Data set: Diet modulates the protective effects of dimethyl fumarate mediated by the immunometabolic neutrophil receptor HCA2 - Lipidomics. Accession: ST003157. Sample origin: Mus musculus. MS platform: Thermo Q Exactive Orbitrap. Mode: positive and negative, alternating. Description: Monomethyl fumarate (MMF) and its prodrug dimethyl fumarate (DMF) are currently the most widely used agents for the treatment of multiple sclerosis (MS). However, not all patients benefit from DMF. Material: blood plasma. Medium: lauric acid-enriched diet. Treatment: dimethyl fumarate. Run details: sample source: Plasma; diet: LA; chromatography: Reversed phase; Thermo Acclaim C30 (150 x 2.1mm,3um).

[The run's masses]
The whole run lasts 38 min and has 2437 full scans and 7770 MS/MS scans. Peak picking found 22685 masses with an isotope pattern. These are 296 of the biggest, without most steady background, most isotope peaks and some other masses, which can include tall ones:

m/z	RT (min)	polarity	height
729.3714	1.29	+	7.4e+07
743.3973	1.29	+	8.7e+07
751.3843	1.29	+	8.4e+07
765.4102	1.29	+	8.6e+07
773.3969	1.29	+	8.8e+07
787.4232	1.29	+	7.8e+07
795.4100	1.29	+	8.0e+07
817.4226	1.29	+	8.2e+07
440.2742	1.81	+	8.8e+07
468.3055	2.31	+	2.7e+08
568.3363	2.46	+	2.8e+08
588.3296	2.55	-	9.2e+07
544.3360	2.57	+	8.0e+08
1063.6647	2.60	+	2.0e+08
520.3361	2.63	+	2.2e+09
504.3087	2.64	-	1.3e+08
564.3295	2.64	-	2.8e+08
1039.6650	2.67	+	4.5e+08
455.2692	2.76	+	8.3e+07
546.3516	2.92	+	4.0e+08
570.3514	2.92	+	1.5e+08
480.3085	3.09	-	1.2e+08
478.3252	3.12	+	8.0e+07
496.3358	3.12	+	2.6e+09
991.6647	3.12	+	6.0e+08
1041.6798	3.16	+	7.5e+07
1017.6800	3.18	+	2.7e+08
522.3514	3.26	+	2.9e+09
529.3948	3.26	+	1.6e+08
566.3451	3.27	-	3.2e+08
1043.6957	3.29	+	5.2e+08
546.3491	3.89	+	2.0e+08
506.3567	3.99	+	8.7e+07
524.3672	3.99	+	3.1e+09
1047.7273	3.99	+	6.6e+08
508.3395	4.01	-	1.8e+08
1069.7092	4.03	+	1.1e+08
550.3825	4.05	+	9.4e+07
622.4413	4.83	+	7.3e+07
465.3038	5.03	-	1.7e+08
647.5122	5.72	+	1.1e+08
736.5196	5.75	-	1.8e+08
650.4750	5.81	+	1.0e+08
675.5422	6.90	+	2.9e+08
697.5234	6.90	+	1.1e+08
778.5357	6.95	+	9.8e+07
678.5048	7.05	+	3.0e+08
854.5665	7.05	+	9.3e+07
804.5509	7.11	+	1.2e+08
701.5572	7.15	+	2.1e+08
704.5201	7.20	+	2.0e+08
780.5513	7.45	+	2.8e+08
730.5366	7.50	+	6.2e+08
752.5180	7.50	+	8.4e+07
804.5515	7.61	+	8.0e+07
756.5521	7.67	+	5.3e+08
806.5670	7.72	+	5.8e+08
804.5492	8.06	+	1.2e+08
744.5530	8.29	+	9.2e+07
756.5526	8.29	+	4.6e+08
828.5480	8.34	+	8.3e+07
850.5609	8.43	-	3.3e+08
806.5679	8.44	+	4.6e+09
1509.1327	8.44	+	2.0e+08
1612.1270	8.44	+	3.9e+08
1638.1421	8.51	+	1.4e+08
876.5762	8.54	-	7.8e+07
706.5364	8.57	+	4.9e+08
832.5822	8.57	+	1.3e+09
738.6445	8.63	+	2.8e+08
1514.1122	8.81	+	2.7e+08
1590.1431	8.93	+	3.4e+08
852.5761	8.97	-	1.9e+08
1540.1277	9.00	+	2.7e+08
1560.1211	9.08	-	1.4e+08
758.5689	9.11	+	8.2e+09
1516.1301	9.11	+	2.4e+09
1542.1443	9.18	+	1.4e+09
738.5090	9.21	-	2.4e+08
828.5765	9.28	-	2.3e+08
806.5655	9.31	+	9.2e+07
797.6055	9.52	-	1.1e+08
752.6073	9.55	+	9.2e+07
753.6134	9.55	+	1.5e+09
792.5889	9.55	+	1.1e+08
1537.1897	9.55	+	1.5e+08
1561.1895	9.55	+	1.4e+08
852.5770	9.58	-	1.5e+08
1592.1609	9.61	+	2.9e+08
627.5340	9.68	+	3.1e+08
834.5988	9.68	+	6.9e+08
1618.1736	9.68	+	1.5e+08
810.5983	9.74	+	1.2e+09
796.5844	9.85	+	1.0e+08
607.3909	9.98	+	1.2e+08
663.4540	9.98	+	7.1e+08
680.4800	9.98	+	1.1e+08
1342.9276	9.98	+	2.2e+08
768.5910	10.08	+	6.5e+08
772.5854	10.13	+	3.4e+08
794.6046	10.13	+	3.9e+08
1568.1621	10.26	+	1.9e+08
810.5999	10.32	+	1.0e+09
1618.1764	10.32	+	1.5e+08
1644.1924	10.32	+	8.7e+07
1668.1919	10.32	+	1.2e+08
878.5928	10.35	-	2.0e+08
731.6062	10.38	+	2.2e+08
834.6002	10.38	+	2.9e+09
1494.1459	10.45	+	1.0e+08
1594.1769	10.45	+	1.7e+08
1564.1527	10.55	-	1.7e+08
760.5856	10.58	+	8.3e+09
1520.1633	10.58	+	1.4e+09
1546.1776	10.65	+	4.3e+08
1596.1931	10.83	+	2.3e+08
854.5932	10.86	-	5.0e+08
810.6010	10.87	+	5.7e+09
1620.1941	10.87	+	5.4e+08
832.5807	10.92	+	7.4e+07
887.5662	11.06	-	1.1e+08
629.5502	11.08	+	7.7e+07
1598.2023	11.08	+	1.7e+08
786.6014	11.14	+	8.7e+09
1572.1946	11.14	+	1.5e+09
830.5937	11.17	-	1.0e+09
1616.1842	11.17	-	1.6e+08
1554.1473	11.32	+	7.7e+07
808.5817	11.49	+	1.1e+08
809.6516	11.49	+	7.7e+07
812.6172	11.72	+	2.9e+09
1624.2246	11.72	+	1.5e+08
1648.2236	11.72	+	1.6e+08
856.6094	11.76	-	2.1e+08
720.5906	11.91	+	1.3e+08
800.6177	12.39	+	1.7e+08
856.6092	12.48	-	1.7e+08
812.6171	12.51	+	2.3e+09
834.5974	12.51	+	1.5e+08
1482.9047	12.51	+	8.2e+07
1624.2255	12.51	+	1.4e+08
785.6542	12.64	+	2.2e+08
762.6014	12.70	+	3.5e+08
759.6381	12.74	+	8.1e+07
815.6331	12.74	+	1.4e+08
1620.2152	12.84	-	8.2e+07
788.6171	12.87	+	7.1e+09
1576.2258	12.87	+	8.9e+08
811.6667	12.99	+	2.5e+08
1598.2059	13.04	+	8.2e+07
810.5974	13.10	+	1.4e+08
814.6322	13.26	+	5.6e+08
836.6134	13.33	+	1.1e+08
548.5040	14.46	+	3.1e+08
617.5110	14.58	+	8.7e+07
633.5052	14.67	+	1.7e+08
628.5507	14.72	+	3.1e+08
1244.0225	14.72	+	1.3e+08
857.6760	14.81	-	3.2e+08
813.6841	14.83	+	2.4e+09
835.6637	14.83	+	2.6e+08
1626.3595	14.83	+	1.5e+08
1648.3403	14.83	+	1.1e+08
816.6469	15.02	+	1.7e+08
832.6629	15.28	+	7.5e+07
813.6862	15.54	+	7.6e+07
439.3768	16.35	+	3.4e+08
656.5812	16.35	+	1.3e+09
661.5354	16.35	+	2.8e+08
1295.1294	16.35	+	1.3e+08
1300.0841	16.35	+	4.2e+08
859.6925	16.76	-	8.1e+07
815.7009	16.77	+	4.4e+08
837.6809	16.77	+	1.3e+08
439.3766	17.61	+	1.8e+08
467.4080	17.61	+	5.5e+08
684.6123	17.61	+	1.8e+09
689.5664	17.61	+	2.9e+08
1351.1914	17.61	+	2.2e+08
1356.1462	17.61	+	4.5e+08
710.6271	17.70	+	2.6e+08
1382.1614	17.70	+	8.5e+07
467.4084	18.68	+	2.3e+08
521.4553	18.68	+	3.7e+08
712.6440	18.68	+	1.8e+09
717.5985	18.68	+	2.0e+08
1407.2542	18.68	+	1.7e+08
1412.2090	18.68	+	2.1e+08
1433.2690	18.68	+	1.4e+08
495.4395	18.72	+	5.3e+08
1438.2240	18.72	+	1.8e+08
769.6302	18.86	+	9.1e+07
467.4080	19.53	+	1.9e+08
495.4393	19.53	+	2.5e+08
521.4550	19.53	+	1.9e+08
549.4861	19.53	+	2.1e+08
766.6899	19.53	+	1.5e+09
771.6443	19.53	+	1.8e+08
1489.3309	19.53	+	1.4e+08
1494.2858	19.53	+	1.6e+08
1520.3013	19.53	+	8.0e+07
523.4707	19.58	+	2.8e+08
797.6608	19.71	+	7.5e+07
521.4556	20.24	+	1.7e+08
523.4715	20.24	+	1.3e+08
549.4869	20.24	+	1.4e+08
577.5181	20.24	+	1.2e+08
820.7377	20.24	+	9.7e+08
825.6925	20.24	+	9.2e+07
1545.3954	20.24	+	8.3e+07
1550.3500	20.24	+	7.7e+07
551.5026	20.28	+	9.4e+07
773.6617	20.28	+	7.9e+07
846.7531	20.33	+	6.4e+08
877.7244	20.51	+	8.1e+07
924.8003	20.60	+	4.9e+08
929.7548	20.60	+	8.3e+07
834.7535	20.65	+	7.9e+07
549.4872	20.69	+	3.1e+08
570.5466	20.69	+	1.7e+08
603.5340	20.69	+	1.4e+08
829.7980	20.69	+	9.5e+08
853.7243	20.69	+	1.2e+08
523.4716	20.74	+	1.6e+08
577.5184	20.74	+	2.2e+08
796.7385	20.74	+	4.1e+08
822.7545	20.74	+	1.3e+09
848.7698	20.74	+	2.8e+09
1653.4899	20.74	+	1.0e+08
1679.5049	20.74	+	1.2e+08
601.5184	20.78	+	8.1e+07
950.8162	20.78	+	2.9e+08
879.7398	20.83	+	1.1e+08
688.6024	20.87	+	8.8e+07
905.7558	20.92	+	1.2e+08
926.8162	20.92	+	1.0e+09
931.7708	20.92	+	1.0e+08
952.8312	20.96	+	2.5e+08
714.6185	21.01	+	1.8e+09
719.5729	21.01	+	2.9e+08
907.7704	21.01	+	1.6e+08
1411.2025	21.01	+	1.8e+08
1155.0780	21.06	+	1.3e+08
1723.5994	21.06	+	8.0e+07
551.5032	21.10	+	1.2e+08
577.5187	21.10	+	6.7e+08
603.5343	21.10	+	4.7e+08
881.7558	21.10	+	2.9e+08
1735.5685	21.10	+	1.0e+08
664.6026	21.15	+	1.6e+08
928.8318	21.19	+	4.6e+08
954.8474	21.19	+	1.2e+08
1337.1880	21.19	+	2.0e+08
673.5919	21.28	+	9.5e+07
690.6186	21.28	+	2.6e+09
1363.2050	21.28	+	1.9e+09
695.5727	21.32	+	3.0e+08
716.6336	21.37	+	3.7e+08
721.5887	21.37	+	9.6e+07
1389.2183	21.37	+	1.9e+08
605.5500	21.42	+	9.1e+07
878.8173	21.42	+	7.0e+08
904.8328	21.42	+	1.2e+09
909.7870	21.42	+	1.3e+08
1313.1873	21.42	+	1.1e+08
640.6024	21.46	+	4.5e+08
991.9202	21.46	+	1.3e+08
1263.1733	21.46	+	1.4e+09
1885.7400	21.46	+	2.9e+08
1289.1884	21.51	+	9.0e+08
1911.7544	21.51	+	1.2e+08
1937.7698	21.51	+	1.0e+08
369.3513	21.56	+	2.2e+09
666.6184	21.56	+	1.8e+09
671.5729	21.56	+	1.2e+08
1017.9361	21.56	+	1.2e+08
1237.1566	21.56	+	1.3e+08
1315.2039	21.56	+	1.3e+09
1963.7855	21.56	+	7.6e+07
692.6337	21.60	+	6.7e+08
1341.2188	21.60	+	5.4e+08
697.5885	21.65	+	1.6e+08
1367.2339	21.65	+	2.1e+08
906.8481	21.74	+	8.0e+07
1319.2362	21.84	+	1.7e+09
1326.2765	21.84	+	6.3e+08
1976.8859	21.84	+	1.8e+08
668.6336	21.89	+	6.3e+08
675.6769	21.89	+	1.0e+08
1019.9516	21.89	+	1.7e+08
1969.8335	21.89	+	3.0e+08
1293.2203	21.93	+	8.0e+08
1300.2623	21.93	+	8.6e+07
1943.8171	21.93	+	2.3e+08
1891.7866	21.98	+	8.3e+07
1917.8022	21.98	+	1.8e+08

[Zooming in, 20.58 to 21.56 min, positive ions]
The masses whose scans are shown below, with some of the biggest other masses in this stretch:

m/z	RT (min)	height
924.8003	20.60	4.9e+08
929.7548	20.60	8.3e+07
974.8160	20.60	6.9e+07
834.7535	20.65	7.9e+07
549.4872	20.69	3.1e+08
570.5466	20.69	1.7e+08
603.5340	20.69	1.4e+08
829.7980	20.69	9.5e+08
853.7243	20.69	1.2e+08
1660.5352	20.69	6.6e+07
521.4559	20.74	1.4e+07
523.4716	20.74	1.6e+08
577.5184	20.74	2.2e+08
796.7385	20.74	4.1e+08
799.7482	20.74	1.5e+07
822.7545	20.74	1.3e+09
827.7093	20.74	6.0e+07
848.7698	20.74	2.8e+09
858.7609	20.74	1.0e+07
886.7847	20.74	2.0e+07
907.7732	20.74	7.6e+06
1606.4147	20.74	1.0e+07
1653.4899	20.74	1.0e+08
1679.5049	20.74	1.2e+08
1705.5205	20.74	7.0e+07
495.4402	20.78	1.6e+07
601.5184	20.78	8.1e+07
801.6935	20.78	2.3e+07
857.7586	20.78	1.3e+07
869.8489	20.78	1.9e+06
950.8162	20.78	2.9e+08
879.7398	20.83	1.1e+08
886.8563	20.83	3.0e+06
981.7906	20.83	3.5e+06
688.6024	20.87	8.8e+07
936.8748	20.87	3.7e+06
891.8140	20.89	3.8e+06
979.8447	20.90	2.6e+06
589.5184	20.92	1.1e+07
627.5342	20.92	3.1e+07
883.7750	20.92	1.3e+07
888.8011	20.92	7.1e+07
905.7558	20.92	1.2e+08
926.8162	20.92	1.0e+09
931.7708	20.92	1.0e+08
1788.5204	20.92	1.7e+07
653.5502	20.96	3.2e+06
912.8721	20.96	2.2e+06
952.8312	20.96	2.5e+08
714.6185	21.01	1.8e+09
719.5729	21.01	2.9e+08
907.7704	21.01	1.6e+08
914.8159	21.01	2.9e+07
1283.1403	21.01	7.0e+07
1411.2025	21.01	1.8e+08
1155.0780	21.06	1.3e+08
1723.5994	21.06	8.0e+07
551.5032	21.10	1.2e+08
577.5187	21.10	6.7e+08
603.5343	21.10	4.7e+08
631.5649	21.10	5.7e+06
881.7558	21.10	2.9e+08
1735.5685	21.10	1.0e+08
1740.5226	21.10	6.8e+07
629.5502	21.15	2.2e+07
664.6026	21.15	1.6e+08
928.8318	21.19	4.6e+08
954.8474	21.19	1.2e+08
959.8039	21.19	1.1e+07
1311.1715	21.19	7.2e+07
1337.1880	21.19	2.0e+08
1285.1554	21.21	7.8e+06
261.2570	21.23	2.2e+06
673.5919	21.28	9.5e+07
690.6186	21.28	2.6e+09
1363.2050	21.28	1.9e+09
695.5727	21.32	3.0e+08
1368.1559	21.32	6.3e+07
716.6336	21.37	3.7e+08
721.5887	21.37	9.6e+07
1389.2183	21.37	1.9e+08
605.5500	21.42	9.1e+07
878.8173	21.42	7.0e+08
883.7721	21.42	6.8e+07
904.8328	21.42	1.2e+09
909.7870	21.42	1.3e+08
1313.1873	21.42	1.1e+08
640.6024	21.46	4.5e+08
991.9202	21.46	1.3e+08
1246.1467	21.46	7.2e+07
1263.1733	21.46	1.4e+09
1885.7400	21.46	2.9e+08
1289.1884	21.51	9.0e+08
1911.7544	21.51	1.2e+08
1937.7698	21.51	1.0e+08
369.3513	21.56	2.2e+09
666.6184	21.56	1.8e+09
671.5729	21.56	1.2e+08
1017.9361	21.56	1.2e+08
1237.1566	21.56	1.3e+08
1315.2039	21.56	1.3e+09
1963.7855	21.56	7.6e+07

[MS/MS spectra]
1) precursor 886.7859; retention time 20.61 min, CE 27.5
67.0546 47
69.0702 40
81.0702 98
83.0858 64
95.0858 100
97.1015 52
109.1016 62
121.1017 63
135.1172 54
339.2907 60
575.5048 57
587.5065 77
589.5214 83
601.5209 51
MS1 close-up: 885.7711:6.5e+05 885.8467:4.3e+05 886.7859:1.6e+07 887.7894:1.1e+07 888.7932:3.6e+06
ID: [M+NH4]+ of TG 53:4, C56H100O6 (rule-based lipid annotation). Sum composition; the individual chains are not resolved.
Assigned peaks: 67.0546 = C5H7+ | 69.0702 = C5H9+ | 81.0702 = C6H9+ | 83.0858 = C6H11+ | 95.0858 = C7H11+ | 97.1015 = C7H13+ | 109.1016 = C8H13+ | 121.1017 = C9H13+ | 135.1172 = C10H15+ | 339.2907 = C21H39O3+ | 575.5048 = C37H67O4+ | 587.5065 = C38H67O4+ | 589.5214 = C38H69O4+ | 601.5209 = C39H69O4+

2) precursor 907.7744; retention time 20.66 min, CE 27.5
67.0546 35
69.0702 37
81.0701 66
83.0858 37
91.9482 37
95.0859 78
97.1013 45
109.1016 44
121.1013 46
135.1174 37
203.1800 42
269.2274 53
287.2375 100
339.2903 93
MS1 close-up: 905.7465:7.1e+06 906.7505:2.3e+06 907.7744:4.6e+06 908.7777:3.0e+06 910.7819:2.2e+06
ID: Likely formula C59H102O6 ([M+H]+, ion C59H103O6+). Confidence 0.91. Likely class: Glycerolipids.
Assigned peaks: 67.0546 = C5H7+ | 69.0702 = C5H9+ | 81.0701 = C6H9+ | 83.0858 = C6H11+ | 95.0859 = C7H11+ | 97.1013 = C7H13+ | 109.1016 = C8H13+ | 121.1013 = C9H13+ | 135.1174 = C10H15+ | 203.1800 = C15H23+ | 269.2274 = C20H29+ | 287.2375 = C20H31O+ | 339.2903 = C21H39O3+

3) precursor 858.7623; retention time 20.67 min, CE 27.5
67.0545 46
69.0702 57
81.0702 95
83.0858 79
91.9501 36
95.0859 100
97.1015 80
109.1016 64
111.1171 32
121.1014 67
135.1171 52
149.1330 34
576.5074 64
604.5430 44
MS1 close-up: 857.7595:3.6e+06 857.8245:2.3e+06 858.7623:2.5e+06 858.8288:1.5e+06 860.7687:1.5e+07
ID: Ion formula probably C55H101O6+.

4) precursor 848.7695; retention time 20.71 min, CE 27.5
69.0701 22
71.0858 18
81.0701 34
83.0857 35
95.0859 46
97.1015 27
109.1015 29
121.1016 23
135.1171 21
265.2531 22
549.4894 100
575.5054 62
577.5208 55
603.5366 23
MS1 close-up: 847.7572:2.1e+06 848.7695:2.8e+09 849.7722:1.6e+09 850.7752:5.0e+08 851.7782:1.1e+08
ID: [M+NH4]+ of TG 50:2, C53H98O6 (rule-based lipid annotation).
Assigned peaks: 69.0701 = C5H9+ | 71.0858 = C5H11+ | 81.0701 = C6H9+ | 83.0857 = C6H11+ | 95.0859 = C7H11+ | 97.1015 = C7H13+ | 109.1015 = C8H13+ | 121.1016 = C9H13+ | 135.1171 = C10H15+ | 265.2531 = C18H33O+ | 549.4894 = C35H65O4+ | 575.5054 = C37H67O4+ | 577.5208 = C37H69O4+ | 603.5366 = C39H71O4+

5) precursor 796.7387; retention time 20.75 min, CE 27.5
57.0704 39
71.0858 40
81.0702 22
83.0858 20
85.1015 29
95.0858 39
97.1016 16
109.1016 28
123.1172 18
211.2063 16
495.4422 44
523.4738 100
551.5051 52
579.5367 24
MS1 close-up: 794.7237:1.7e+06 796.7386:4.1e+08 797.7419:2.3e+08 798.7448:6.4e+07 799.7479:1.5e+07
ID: Level 3: TG 46:0 | C49H94O6 | [M+NH4]+.
Assigned peaks: 57.0704 = C4H9+ | 71.0858 = C5H11+ | 81.0702 = C6H9+ | 83.0858 = C6H11+ | 85.1015 = C6H13+ | 95.0858 = C7H11+ | 97.1016 = C7H13+ | 109.1016 = C8H13+ | 123.1172 = C9H15+ | 211.2063 = C14H27O+ | 495.4422 = C31H59O4+ | 523.4738 = C33H63O4+ | 551.5051 = C35H67O4+ | 579.5367 = C37H71O4+

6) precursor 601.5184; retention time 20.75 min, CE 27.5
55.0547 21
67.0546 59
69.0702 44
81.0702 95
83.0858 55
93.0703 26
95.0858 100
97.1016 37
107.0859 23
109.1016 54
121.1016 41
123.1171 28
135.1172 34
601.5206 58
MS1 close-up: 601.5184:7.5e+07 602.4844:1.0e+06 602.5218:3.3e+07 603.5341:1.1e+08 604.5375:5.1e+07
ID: The ion is C39H69O4+. Confidence 0.99. Likely class: Glycerolipids.
Assigned peaks: 55.0547 = C4H7+ | 67.0546 = C5H7+ | 69.0702 = C5H9+ | 81.0702 = C6H9+ | 83.0858 = C6H11+ | 93.0703 = C7H9+ | 95.0858 = C7H11+ | 97.1016 = C7H13+ | 107.0859 = C8H11+ | 109.1016 = C8H13+ | 121.1016 = C9H13+ | 123.1171 = C9H15+ | 135.1172 = C10H15+ | 601.5206 = C39H69O4+ precursor

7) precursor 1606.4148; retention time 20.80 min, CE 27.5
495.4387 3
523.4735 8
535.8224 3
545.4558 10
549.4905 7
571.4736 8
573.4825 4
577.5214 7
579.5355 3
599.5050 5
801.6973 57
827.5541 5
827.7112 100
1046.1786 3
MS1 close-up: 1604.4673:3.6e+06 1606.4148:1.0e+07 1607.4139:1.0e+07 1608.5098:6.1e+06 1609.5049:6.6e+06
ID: Ion formula probably C102H189O12+. This ion alone may not settle the call. Some main peaks are unassigned, so the spectrum may be mixed.

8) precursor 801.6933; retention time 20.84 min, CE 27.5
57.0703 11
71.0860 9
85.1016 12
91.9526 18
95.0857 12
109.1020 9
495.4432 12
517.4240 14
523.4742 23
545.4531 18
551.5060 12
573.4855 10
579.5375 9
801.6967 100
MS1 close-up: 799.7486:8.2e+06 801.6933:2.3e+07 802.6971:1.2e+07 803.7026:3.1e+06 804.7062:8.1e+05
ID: Elutes with scan 5, and together they fit one molecule, C49H94O6, as [M+NH4]+ there and [M+Na]+ here. The ion is then C49H94NaO6+.
Assigned peaks: 57.0703 = C4H9+ | 71.0860 = C5H11+ | 85.1016 = C6H13+ | 95.0857 = C7H11+ | 109.1020 = C8H13+ | 517.4240 = C31H58NaO4+ | 545.4531 = C33H62NaO4+ | 573.4855 = C35H66NaO4+ | 801.6967 = C49H94NaO6+ precursor

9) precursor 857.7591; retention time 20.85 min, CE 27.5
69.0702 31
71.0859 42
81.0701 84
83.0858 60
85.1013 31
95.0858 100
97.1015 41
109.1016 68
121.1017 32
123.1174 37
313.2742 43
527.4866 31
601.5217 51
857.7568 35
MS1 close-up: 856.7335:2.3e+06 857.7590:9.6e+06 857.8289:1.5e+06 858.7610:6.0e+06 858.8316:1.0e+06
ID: Likely formula C55H100O6 ([M+H]+, ion C55H101O6+). A better scan would help confirm this. Confidence 0.75.
Assigned peaks: 69.0702 = C5H9+ | 71.0859 = C5H11+ | 81.0701 = C6H9+ | 83.0858 = C6H11+ | 85.1013 = C6H13+ | 95.0858 = C7H11+ | 97.1015 = C7H13+ | 109.1016 = C8H13+ | 121.1017 = C9H13+ | 123.1174 = C9H15+ | 313.2742 = C19H37O3+ | 527.4866 = C36H63O2+ | 601.5217 = C39H69O4+ | 857.7568 = C55H101O6+ precursor

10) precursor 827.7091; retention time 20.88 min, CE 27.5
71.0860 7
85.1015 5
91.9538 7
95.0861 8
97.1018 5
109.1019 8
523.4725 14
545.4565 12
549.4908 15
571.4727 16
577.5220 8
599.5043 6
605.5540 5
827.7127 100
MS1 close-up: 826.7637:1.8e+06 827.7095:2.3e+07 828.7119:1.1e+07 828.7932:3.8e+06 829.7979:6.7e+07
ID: Likely formula C51H96O6 ([M+Na]+, ion C51H96NaO6+). Confidence 0.90.
Assigned peaks: 71.0860 = C5H11+ | 85.1015 = C6H13+ | 95.0861 = C7H11+ | 97.1018 = C7H13+ | 109.1019 = C8H13+ | 571.4727 = C35H64NaO4+ | 599.5043 = C37H68NaO4+ | 827.7127 = C51H96NaO6+ precursor

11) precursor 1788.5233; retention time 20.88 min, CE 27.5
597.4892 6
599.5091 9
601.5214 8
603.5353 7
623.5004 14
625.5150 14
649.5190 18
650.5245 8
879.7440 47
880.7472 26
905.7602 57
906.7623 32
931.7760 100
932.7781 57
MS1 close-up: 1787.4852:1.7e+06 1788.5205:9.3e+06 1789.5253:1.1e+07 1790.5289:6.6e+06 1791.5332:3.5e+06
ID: The ion is C114H204NaO12+. This ion alone may not settle the call. Some main peaks are unassigned, so the spectrum may be mixed.

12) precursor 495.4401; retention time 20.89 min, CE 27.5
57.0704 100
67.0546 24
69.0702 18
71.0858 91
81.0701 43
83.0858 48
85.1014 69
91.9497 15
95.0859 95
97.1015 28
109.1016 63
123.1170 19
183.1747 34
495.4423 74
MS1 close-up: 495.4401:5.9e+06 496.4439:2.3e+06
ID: Ion formula probably C31H59O4+.
Assigned peaks: 57.0704 = C4H9+ | 67.0546 = C5H7+ | 69.0702 = C5H9+ | 71.0858 = C5H11+ | 81.0701 = C6H9+ | 83.0858 = C6H11+ | 85.1014 = C6H13+ | 95.0859 = C7H11+ | 97.1015 = C7H13+ | 109.1016 = C8H13+ | 123.1170 = C9H15+ | 183.1747 = C12H23O+ | 495.4423 = C31H59O4+ precursor

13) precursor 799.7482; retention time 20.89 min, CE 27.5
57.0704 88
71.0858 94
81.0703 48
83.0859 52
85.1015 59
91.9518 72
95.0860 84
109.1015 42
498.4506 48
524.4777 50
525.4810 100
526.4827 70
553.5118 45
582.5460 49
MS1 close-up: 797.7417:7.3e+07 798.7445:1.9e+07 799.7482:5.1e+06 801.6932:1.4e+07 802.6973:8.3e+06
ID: Small ions: 95.0860 C7H11+, 85.1015 C6H13+, 83.0859 C6H11+, 81.0703 C6H9+, 71.0858 C5H11+, 57.0704 C4H9+. No confident formula. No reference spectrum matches.

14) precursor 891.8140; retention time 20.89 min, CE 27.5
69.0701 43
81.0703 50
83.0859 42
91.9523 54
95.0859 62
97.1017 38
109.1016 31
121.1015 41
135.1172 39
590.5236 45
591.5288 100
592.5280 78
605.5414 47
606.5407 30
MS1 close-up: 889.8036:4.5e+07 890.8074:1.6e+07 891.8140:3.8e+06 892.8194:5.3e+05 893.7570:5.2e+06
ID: Small ions: 109.1016 C8H13+, 97.1017 C7H13+, 95.0859 C7H11+, 83.0859 C6H11+, 81.0703 C6H9+, 69.0701 C5H9+. No confident formula. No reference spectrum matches. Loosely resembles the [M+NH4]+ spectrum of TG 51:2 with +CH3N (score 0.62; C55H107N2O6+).

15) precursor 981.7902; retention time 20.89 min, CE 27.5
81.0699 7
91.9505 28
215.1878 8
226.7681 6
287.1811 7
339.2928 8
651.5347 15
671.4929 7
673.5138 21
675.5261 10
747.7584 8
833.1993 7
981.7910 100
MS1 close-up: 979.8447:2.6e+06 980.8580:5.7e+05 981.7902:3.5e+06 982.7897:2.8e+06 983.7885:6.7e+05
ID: Ion formula probably C63H106NaO6+. This ion alone may not settle the call.

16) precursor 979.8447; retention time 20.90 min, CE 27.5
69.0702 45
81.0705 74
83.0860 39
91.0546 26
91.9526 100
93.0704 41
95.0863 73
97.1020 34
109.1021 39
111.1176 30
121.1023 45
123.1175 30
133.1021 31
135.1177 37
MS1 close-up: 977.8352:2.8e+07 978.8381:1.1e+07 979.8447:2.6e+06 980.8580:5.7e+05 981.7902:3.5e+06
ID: Ion formula probably C62H111N2O6+. This ion alone may not settle the call. Confidence 0.87.
Assigned peaks: 69.0702 = C5H9+ | 81.0705 = C6H9+ | 83.0860 = C6H11+ | 91.0546 = C7H7+ | 93.0704 = C7H9+ | 95.0863 = C7H11+ | 97.1020 = C7H13+ | 109.1021 = C8H13+ | 111.1176 = C8H15+ | 121.1023 = C9H13+ | 123.1175 = C9H15+ | 133.1021 = C10H13+ | 135.1177 = C10H15+

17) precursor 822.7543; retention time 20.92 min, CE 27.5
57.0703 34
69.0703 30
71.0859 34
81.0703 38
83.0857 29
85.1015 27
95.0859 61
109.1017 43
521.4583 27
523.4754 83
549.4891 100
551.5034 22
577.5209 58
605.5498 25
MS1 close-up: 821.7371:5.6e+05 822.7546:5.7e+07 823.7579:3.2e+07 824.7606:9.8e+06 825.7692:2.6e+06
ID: Elutes with scan 10, and together they fit one molecule, C51H96O6, as [M+Na]+ there and [M+NH4]+ here. Level 3: TG 48:1 | C51H96O6 | [M+NH4]+.
Assigned peaks: 57.0703 = C4H9+ | 69.0703 = C5H9+ | 71.0859 = C5H11+ | 81.0703 = C6H9+ | 83.0857 = C6H11+ | 85.1015 = C6H13+ | 95.0859 = C7H11+ | 109.1017 = C8H13+ | 521.4583 = C33H61O4+ | 523.4754 = C33H63O4+ | 549.4891 = C35H65O4+ | 551.5034 = C35H67O4+ | 577.5209 = C37H69O4+ | 605.5498 = C39H73O4+

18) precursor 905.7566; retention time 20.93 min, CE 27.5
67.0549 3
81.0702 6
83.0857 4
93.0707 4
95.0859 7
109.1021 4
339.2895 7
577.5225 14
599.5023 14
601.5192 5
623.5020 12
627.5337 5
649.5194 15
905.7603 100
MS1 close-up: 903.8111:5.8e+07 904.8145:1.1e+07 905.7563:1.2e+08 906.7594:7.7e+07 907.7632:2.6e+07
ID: Likely formula C57H102O6 ([M+Na]+, ion C57H102NaO6+). Confidence 0.90.
Assigned peaks: 67.0549 = C5H7+ | 81.0702 = C6H9+ | 83.0857 = C6H11+ | 93.0707 = C7H9+ | 95.0859 = C7H11+ | 109.1021 = C8H13+ | 649.5194 = C41H70NaO4+ | 905.7603 = C57H102NaO6+ precursor

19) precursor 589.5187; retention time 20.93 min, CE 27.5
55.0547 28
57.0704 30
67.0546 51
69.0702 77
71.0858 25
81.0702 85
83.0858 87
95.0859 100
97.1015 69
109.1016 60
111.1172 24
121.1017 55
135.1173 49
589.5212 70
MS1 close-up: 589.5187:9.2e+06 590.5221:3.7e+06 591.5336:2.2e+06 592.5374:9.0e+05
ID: Likely formula C38H70O5 ([M+H-H2O]+, ion C38H69O4+). Confidence 0.88. Likely class: Glycerolipids.
Assigned peaks: 55.0547 = C4H7+ | 57.0704 = C4H9+ | 67.0546 = C5H7+ | 69.0702 = C5H9+ | 71.0858 = C5H11+ | 81.0702 = C6H9+ | 83.0858 = C6H11+ | 95.0859 = C7H11+ | 97.1015 = C7H13+ | 109.1016 = C8H13+ | 111.1172 = C8H15+ | 121.1017 = C9H13+ | 135.1173 = C10H15+ | 589.5212 = C38H69O4+ precursor

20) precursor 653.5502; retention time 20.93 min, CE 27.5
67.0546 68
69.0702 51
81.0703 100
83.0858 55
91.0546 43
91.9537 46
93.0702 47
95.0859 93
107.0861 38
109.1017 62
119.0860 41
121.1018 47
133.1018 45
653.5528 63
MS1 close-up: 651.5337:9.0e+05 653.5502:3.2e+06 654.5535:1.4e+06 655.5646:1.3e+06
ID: The ion is C43H73O4+. Confidence 0.91. Likely class: Glycerolipids.
Assigned peaks: 67.0546 = C5H7+ | 69.0702 = C5H9+ | 81.0703 = C6H9+ | 83.0858 = C6H11+ | 91.0546 = C7H7+ | 93.0702 = C7H9+ | 95.0859 = C7H11+ | 107.0861 = C8H11+ | 109.1017 = C8H13+ | 119.0860 = C9H11+ | 121.1018 = C9H13+ | 133.1018 = C10H13+ | 653.5528 = C43H73O4+ precursor

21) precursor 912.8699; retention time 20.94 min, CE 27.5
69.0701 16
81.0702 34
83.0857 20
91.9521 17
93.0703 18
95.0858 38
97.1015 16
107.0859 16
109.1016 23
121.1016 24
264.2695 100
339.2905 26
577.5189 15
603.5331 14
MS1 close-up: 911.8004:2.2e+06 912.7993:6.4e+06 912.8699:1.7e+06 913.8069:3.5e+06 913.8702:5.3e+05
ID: Small ions: 121.1016 C9H13+, 109.1016 C8H13+, 107.0859 C8H11+, 97.1015 C7H13+, 95.0858 C7H11+, 93.0703 C7H9+, 83.0857 C6H11+, 81.0702 C6H9+, 69.0701 C5H9+. No confident formula. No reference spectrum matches. The spectrum may be mixed.

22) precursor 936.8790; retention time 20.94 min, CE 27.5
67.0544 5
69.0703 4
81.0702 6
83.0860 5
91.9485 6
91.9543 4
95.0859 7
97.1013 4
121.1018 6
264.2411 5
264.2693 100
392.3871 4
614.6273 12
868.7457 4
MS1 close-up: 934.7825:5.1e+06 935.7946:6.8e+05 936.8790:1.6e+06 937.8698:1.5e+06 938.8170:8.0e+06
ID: Small ions: 121.1018 C9H13+, 95.0859 C7H11+, 83.0860 C6H11+, 81.0702 C6H9+, 67.0544 C5H7+. No confident formula. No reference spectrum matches.

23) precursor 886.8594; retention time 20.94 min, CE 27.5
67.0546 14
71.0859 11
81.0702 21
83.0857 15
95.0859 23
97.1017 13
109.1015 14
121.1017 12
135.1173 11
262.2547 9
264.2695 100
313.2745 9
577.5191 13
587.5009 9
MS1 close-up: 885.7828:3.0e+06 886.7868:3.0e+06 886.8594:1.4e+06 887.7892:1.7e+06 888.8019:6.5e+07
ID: Small ions: 135.1173 C10H15+, 121.1017 C9H13+, 97.1017 C7H13+, 95.0859 C7H11+, 83.0857 C6H11+, 81.0702 C6H9+, 71.0859 C5H11+, 67.0546 C5H7+. No confident formula. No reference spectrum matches. The spectrum may be mixed.

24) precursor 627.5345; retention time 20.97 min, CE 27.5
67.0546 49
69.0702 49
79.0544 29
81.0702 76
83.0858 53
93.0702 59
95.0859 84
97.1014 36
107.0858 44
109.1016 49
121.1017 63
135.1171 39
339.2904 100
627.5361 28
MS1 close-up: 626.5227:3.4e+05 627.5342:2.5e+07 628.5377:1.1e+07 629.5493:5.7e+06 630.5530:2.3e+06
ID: Elutes with scan 18, whose fragments include this mass, so it may be a piece broken off in the ion source. Going by this scan only: Likely formula C41H72O5 ([M+H-H2O]+, ion C41H71O4+). Confidence 0.97. Likely class: Glycerolipids.
Assigned peaks: 67.0546 = C5H7+ | 69.0702 = C5H9+ | 79.0544 = C6H7+ | 81.0702 = C6H9+ | 83.0858 = C6H11+ | 93.0702 = C7H9+ | 95.0859 = C7H11+ | 97.1014 = C7H13+ | 107.0858 = C8H11+ | 109.1016 = C8H13+ | 121.1017 = C9H13+ | 135.1171 = C10H15+ | 339.2904 = C21H39O3+ | 627.5361 = C41H71O4+ precursor

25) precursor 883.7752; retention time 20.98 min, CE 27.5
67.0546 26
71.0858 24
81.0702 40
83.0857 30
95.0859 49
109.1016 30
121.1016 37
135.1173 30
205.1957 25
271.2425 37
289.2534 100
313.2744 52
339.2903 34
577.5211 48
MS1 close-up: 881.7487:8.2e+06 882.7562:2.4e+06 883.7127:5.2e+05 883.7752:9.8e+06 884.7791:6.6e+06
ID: Elutes with scan 18, and the two masses fit one molecule, C57H102O6, as [M+Na]+ there and [M+H]+ here. The ion is then C57H103O6+.
Assigned peaks: 67.0546 = C5H7+ | 71.0858 = C5H11+ | 81.0702 = C6H9+ | 83.0857 = C6H11+ | 95.0859 = C7H11+ | 109.1016 = C8H13+ | 121.1016 = C9H13+ | 135.1173 = C10H15+ | 205.1957 = C15H25+ | 271.2425 = C20H31+ | 289.2534 = C20H33O+ | 313.2744 = C19H37O3+ | 339.2903 = C21H39O3+ | 577.5211 = C37H69O4+

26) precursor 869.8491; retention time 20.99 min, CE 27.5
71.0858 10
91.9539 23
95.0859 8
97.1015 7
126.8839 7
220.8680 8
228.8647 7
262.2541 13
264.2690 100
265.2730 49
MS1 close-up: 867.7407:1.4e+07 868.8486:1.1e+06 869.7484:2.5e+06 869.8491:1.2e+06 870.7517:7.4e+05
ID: Small ions: 97.1015 C7H13+, 95.0859 C7H11+, 71.0858 C5H11+. No confident formula. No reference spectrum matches. The spectrum may be mixed.

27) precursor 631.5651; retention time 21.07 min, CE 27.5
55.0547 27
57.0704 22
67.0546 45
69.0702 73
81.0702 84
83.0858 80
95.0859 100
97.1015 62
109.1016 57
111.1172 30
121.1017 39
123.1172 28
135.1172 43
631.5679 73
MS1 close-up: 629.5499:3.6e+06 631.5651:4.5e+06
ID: The ion is C41H75O4+. Confidence 0.99. Likely class: Glycerolipids.
Assigned peaks: 55.0547 = C4H7+ | 57.0704 = C4H9+ | 67.0546 = C5H7+ | 69.0702 = C5H9+ | 81.0702 = C6H9+ | 83.0858 = C6H11+ | 95.0859 = C7H11+ | 97.1015 = C7H13+ | 109.1016 = C8H13+ | 111.1172 = C8H15+ | 121.1017 = C9H13+ | 123.1172 = C9H15+ | 135.1172 = C10H15+ | 631.5679 = C41H75O4+ precursor

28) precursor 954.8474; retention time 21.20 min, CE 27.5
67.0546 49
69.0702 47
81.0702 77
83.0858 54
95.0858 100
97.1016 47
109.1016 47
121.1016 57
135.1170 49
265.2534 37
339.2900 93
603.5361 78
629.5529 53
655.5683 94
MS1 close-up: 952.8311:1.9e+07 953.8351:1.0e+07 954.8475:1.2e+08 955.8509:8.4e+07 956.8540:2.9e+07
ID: Level 3: TG 58:5 | C61H108O6 | [M+NH4]+. Sum composition; the individual chains are not resolved.
Assigned peaks: 67.0546 = C5H7+ | 69.0702 = C5H9+ | 81.0702 = C6H9+ | 83.0858 = C6H11+ | 95.0858 = C7H11+ | 97.1016 = C7H13+ | 109.1016 = C8H13+ | 121.1016 = C9H13+ | 135.1170 = C10H15+ | 265.2534 = C18H33O+ | 339.2900 = C21H39O3+ | 603.5361 = C39H71O4+ | 629.5529 = C41H73O4+ | 655.5683 = C43H75O4+

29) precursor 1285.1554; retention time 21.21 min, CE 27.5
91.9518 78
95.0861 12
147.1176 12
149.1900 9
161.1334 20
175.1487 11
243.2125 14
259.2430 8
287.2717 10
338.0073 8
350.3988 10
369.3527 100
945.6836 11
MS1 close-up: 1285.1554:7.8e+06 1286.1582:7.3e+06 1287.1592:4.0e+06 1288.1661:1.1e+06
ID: Small ions: 161.1334 C12H17+, 147.1176 C11H15+, 95.0861 C7H11+. No confident formula. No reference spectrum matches.

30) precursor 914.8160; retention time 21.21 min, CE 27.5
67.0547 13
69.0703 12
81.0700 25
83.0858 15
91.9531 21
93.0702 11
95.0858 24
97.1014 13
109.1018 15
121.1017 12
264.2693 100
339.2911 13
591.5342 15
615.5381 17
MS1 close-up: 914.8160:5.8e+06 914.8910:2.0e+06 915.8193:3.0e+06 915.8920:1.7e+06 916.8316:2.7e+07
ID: The ion is C58H108NO6+. Confidence 0.99. Likely class: Glycerolipids.
Assigned peaks: 67.0547 = C5H7+ | 69.0703 = C5H9+ | 81.0700 = C6H9+ | 83.0858 = C6H11+ | 93.0702 = C7H9+ | 95.0858 = C7H11+ | 97.1014 = C7H13+ | 109.1018 = C8H13+ | 121.1017 = C9H13+ | 264.2693 = C18H34N+ | 339.2911 = C21H39O3+ | 591.5342 = C38H71O4+ | 615.5381 = C40H71O4+

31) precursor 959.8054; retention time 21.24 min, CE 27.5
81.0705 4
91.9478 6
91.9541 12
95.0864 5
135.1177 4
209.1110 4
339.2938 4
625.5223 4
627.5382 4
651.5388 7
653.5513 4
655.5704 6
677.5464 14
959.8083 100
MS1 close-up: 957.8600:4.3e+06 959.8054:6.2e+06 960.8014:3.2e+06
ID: Elutes with scan 28, and the two masses fit one molecule, C61H108O6, as [M+NH4]+ there and [M+Na]+ here. So this ion is probably C61H108NaO6+.
Assigned peaks: 81.0705 = C6H9+ | 95.0864 = C7H11+ | 135.1177 = C10H15+ | 339.2938 = C21H39O3+ | 959.8083 = C61H108NaO6+ precursor

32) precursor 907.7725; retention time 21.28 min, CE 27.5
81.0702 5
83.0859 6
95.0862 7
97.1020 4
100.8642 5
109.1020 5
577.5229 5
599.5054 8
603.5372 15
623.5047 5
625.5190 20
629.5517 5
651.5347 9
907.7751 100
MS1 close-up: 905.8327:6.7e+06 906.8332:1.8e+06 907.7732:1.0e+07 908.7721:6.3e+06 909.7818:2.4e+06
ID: Ion formula probably C57H104NaO6+.
Assigned peaks: 81.0702 = C6H9+ | 83.0859 = C6H11+ | 95.0862 = C7H11+ | 97.1020 = C7H13+ | 109.1020 = C8H13+ | 623.5047 = C39H68NaO4+ | 651.5347 = C41H72NaO4+ | 907.7751 = C57H104NaO6+ precursor

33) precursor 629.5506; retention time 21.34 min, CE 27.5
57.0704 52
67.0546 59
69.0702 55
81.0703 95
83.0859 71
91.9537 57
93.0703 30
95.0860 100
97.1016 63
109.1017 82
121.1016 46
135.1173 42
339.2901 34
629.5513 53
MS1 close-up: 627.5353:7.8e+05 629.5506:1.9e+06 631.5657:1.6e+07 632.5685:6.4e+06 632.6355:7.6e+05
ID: The ion is C39H74NaO4+. This ion alone may not settle the call. Confidence 0.95.
Assigned peaks: 57.0704 = C4H9+ | 67.0546 = C5H7+ | 69.0702 = C5H9+ | 81.0703 = C6H9+ | 83.0859 = C6H11+ | 93.0703 = C7H9+ | 95.0860 = C7H11+ | 97.1016 = C7H13+ | 109.1017 = C8H13+ | 121.1016 = C9H13+ | 135.1173 = C10H15+ | 629.5513 = C39H74NaO4+ precursor

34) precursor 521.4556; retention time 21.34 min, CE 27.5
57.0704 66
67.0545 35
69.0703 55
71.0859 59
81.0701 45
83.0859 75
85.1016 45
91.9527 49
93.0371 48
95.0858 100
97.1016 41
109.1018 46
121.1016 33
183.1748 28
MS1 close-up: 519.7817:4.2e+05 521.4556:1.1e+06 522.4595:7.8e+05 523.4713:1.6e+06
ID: Likely formula C33H62O5 ([M+H-H2O]+, ion C33H61O4+). Confidence 0.89. Likely class: Glycerolipids.
Assigned peaks: 57.0704 = C4H9+ | 67.0545 = C5H7+ | 69.0703 = C5H9+ | 71.0859 = C5H11+ | 81.0701 = C6H9+ | 83.0859 = C6H11+ | 85.1016 = C6H13+ | 95.0858 = C7H11+ | 97.1016 = C7H13+ | 109.1018 = C8H13+ | 121.1016 = C9H13+ | 183.1748 = C12H23O+

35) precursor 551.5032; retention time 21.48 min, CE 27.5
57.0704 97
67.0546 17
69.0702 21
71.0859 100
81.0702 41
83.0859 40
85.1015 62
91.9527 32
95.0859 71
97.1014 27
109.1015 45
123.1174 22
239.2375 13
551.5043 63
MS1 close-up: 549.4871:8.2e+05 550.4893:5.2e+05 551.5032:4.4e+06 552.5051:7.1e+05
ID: The ion is C35H67O4+. Confidence 1.00. Likely class: Glycerolipids.
Assigned peaks: 57.0704 = C4H9+ | 67.0546 = C5H7+ | 69.0702 = C5H9+ | 71.0859 = C5H11+ | 81.0702 = C6H9+ | 83.0859 = C6H11+ | 85.1015 = C6H13+ | 95.0859 = C7H11+ | 97.1014 = C7H13+ | 109.1015 = C8H13+ | 123.1174 = C9H15+ | 239.2375 = C16H31O+ | 551.5043 = C35H67O4+ precursor

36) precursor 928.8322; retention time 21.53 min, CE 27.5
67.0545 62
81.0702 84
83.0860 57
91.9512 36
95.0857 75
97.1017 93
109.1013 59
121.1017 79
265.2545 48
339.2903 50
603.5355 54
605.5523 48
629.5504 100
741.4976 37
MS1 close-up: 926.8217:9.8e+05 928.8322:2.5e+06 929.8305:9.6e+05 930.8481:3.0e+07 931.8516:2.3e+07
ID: Level 3: TG 56:4 | C59H106O6 | [M+NH4]+.
Assigned peaks: 67.0545 = C5H7+ | 81.0702 = C6H9+ | 83.0860 = C6H11+ | 95.0857 = C7H11+ | 97.1017 = C7H13+ | 109.1013 = C8H13+ | 121.1017 = C9H13+ | 265.2545 = C18H33O+ | 339.2903 = C21H39O3+ | 603.5355 = C39H71O4+ | 605.5523 = C39H73O4+ | 629.5504 = C41H73O4+

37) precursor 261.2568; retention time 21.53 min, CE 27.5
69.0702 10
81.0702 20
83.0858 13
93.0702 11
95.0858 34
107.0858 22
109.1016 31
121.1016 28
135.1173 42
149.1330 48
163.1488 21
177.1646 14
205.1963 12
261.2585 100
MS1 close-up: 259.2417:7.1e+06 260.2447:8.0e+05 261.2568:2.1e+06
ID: The ion is C19H33+. Confidence 1.00. Likely class: Unsaturated hydrocarbons.
Assigned peaks: 69.0702 = C5H9+ loss of C14H24 | 81.0702 = C6H9+ loss of C13H24 | 83.0858 = C6H11+ loss of C13H22 | 93.0702 = C7H9+ loss of C12H24 | 95.0858 = C7H11+ loss of C12H22 | 107.0858 = C8H11+ loss of C11H22 | 109.1016 = C8H13+ loss of C11H20 | 121.1016 = C9H13+ loss of C10H20 | 135.1173 = C10H15+ loss of C9H18 | 149.1330 = C11H17+ loss of C8H16 | 163.1488 = C12H19+ loss of C7H14 | 177.1646 = C13H21+ loss of C6H12 | 205.1963 = C15H25+ loss of C4H8 | 261.2585 = C19H33+ precursor

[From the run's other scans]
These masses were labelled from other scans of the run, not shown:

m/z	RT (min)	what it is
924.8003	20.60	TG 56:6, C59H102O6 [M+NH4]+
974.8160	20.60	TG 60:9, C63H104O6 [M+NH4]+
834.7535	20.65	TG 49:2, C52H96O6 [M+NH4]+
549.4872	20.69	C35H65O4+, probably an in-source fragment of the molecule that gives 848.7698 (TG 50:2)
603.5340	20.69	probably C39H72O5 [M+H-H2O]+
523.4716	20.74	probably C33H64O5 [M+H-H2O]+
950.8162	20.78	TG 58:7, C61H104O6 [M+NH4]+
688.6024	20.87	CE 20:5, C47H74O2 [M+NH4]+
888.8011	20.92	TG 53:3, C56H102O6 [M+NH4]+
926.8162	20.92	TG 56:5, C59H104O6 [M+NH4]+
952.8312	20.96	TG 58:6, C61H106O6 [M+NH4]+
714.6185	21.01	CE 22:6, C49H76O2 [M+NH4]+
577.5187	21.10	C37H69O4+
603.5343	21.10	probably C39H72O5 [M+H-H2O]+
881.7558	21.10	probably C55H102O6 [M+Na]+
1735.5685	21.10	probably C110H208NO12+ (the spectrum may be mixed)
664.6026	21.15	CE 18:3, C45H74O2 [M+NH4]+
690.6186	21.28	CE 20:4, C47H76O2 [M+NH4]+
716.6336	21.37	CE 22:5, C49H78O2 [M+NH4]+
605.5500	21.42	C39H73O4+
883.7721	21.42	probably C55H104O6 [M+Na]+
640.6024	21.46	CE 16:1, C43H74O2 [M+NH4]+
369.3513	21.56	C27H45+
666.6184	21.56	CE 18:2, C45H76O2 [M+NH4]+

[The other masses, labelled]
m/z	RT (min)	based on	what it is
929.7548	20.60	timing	probably [M+Na]+ of the molecule that gives 924.8003 (TG 56:6)
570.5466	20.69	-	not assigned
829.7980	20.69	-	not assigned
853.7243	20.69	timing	probably [M+Na]+ of the molecule that gives 848.7698 (TG 50:2)
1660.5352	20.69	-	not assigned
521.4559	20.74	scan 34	probably C33H62O5 [M+H-H2O]+
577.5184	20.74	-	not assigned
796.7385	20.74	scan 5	TG 46:0, C49H94O6 [M+NH4]+
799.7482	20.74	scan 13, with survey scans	probably an isotope peak of 796.7385
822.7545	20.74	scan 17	TG 48:1, C51H96O6 [M+NH4]+
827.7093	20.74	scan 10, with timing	probably [M+Na]+ of the molecule that gives 822.7545 (TG 48:1)
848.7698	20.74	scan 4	TG 50:2, C53H98O6 [M+NH4]+
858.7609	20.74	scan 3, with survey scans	probably an isotope peak of 857.7586
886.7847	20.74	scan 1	TG 53:4, C56H100O6 [M+NH4]+
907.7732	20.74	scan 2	probably C59H102O6 [M+H]+
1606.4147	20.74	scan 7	tentatively C102H189O12+ (the spectrum may be mixed)
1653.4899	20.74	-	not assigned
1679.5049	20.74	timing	probably [2M+NH4]+ of the molecule that gives 848.7698 (TG 50:2)
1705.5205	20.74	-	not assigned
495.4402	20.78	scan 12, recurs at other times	tentatively C31H59O4+ (perhaps background, or a peak's tail)
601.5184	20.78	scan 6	C39H69O4+
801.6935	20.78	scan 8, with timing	probably [M+Na]+ of the molecule that gives 796.7385 (TG 46:0)
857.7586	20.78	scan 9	probably C55H100O6 [M+H]+
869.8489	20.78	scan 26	not assigned
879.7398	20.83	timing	probably [M+Na]+ of the molecule that gives 857.7586 (C55H100O6)
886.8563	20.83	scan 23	not assigned
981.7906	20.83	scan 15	tentatively C63H106NaO6+
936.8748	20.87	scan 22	not assigned
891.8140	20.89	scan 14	not assigned
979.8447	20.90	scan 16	tentatively C62H111N2O6+
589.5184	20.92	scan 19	probably C38H70O5 [M+H-H2O]+
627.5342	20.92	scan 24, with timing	C41H71O4+, probably an in-source fragment of the molecule that gives 905.7558 (C57H102O6)
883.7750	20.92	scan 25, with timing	probably [M+H]+ of the molecule that gives 905.7558 (C57H102O6)
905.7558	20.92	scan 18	probably C57H102O6 [M+Na]+
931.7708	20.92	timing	probably [M+Na]+ of the molecule that gives 926.8162 (TG 56:5)
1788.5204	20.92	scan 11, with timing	probably [2M+Na]+ of the molecule that gives 905.7558 (C57H102O6)
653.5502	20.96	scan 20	C43H73O4+
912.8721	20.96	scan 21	not assigned
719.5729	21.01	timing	probably [M+Na]+ of the molecule that gives 714.6185 (CE 22:6)
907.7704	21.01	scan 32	tentatively C57H104NaO6+
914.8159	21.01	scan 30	C58H108NO6+
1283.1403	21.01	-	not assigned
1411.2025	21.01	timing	probably [2M+NH4]+ of the molecule that gives 714.6185 (CE 22:6)
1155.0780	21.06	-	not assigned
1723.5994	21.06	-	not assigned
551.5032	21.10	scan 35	C35H67O4+
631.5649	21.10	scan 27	C41H75O4+
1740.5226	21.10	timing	probably [2M+Na]+ of the molecule that gives 881.7558 (C55H102O6)
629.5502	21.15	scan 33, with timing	C39H74NaO4+, probably an in-source fragment of the molecule that gives 928.8318 (TG 56:4)
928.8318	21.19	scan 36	TG 56:4, C59H106O6 [M+NH4]+
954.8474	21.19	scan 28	TG 58:5, C61H108O6 [M+NH4]+
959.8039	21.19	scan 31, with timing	probably [M+Na]+ of the molecule that gives 954.8474 (TG 58:5)
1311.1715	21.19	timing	probably [2M+NH4]+ of the molecule that gives 664.6026 (CE 18:3)
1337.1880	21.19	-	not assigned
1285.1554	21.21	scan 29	not assigned
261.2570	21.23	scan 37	C19H33+
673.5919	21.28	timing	probably [M+H]+ of the molecule that gives 690.6186 (CE 20:4)
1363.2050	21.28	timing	probably [2M+NH4]+ of the molecule that gives 690.6186 (CE 20:4)
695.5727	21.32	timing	probably [M+Na]+ of the molecule that gives 690.6186 (CE 20:4)
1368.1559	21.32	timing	probably [2M+Na]+ of the molecule that gives 690.6186 (CE 20:4)
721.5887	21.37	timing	probably [M+Na]+ of the molecule that gives 716.6336 (CE 22:5)
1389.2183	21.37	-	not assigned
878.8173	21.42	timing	probably [M+NH4]+ of the molecule that gives 883.7721 (C55H104O6)
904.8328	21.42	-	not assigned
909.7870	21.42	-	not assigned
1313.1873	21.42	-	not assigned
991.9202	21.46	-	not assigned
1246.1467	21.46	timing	probably [2M+H]+ of the molecule that gives 640.6024 (CE 16:1)
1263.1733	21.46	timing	probably [2M+NH4]+ of the molecule that gives 640.6024 (CE 16:1)
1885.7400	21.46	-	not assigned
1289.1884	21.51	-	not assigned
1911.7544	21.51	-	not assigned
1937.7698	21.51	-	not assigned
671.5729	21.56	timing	probably [M+Na]+ of the molecule that gives 666.6184 (CE 18:2)
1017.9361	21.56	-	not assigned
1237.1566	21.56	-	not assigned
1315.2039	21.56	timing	probably [2M+NH4]+ of the molecule that gives 666.6184 (CE 18:2)
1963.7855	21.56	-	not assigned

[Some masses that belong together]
- At 20.60 min, 2 masses probably come from one molecule, TG 56:6 (C59H102O6): 924.8003 [M+NH4]+ and 929.7548 [M+Na]+.
- At 20.74 min, 4 masses probably come from one molecule, TG 50:2 (C53H98O6): 848.7698 [M+NH4]+, 853.7243 [M+Na]+, 1679.5049 [2M+NH4]+ and 549.4872 fragment.
- At 20.74 min, 2 masses probably come from one molecule, TG 48:1 (C51H96O6): 822.7545 [M+NH4]+ and 827.7093 [M+Na]+.
- At 20.74 min, 2 masses probably come from one molecule, TG 46:0 (C49H94O6): 796.7385 [M+NH4]+ and 801.6935 [M+Na]+.
- At 20.78 min, 2 masses probably come from one molecule, C55H100O6: 857.7586 [M+H]+ and 879.7398 [M+Na]+.
- At 20.92 min, 2 masses probably come from one molecule, TG 56:5 (C59H104O6): 926.8162 [M+NH4]+ and 931.7708 [M+Na]+.
- At 20.92 min, 4 masses probably come from one molecule, C57H102O6: 905.7558 [M+Na]+, 883.7750 [M+H]+, 1788.5204 [2M+Na]+ and 627.5342 fragment.
- At 21.01 min, 3 masses probably come from one molecule, CE 22:6 (C49H76O2): 714.6185 [M+NH4]+, 719.5729 [M+Na]+ and 1411.2025 [2M+NH4]+.
- At 21.10 min, 2 masses probably come from one molecule, C55H102O6: 881.7558 [M+Na]+ and 1740.5226 [2M+Na]+.
- At 21.15 min, 2 masses probably come from one molecule, CE 18:3 (C45H74O2): 664.6026 [M+NH4]+ and 1311.1715 [2M+NH4]+.
- At 21.19 min, 2 masses probably come from one molecule, TG 56:4 (C59H106O6): 928.8318 [M+NH4]+ and 629.5502 fragment.
- At 21.19 min, 2 masses probably come from one molecule, TG 58:5 (C61H108O6): 954.8474 [M+NH4]+ and 959.8039 [M+Na]+.
- At 21.28 min, 5 masses probably come from one molecule, CE 20:4 (C47H76O2): 690.6186 [M+NH4]+, 673.5919 [M+H]+, 695.5727 [M+Na]+, 1368.1559 [2M+Na]+ and 1363.2050 [2M+NH4]+.
- At 21.37 min, 2 masses probably come from one molecule, CE 22:5 (C49H78O2): 716.6336 [M+NH4]+ and 721.5887 [M+Na]+.
- At 21.42 min, 2 masses probably come from one molecule, C55H104O6: 883.7721 [M+Na]+ and 878.8173 [M+NH4]+.
- At 21.46 min, 3 masses probably come from one molecule, CE 16:1 (C43H74O2): 640.6024 [M+NH4]+, 1246.1467 [2M+H]+ and 1263.1733 [2M+NH4]+.
- At 21.56 min, 3 masses probably come from one molecule, CE 18:2 (C45H76O2): 666.6184 [M+NH4]+, 671.5729 [M+Na]+ and 1315.2039 [2M+NH4]+.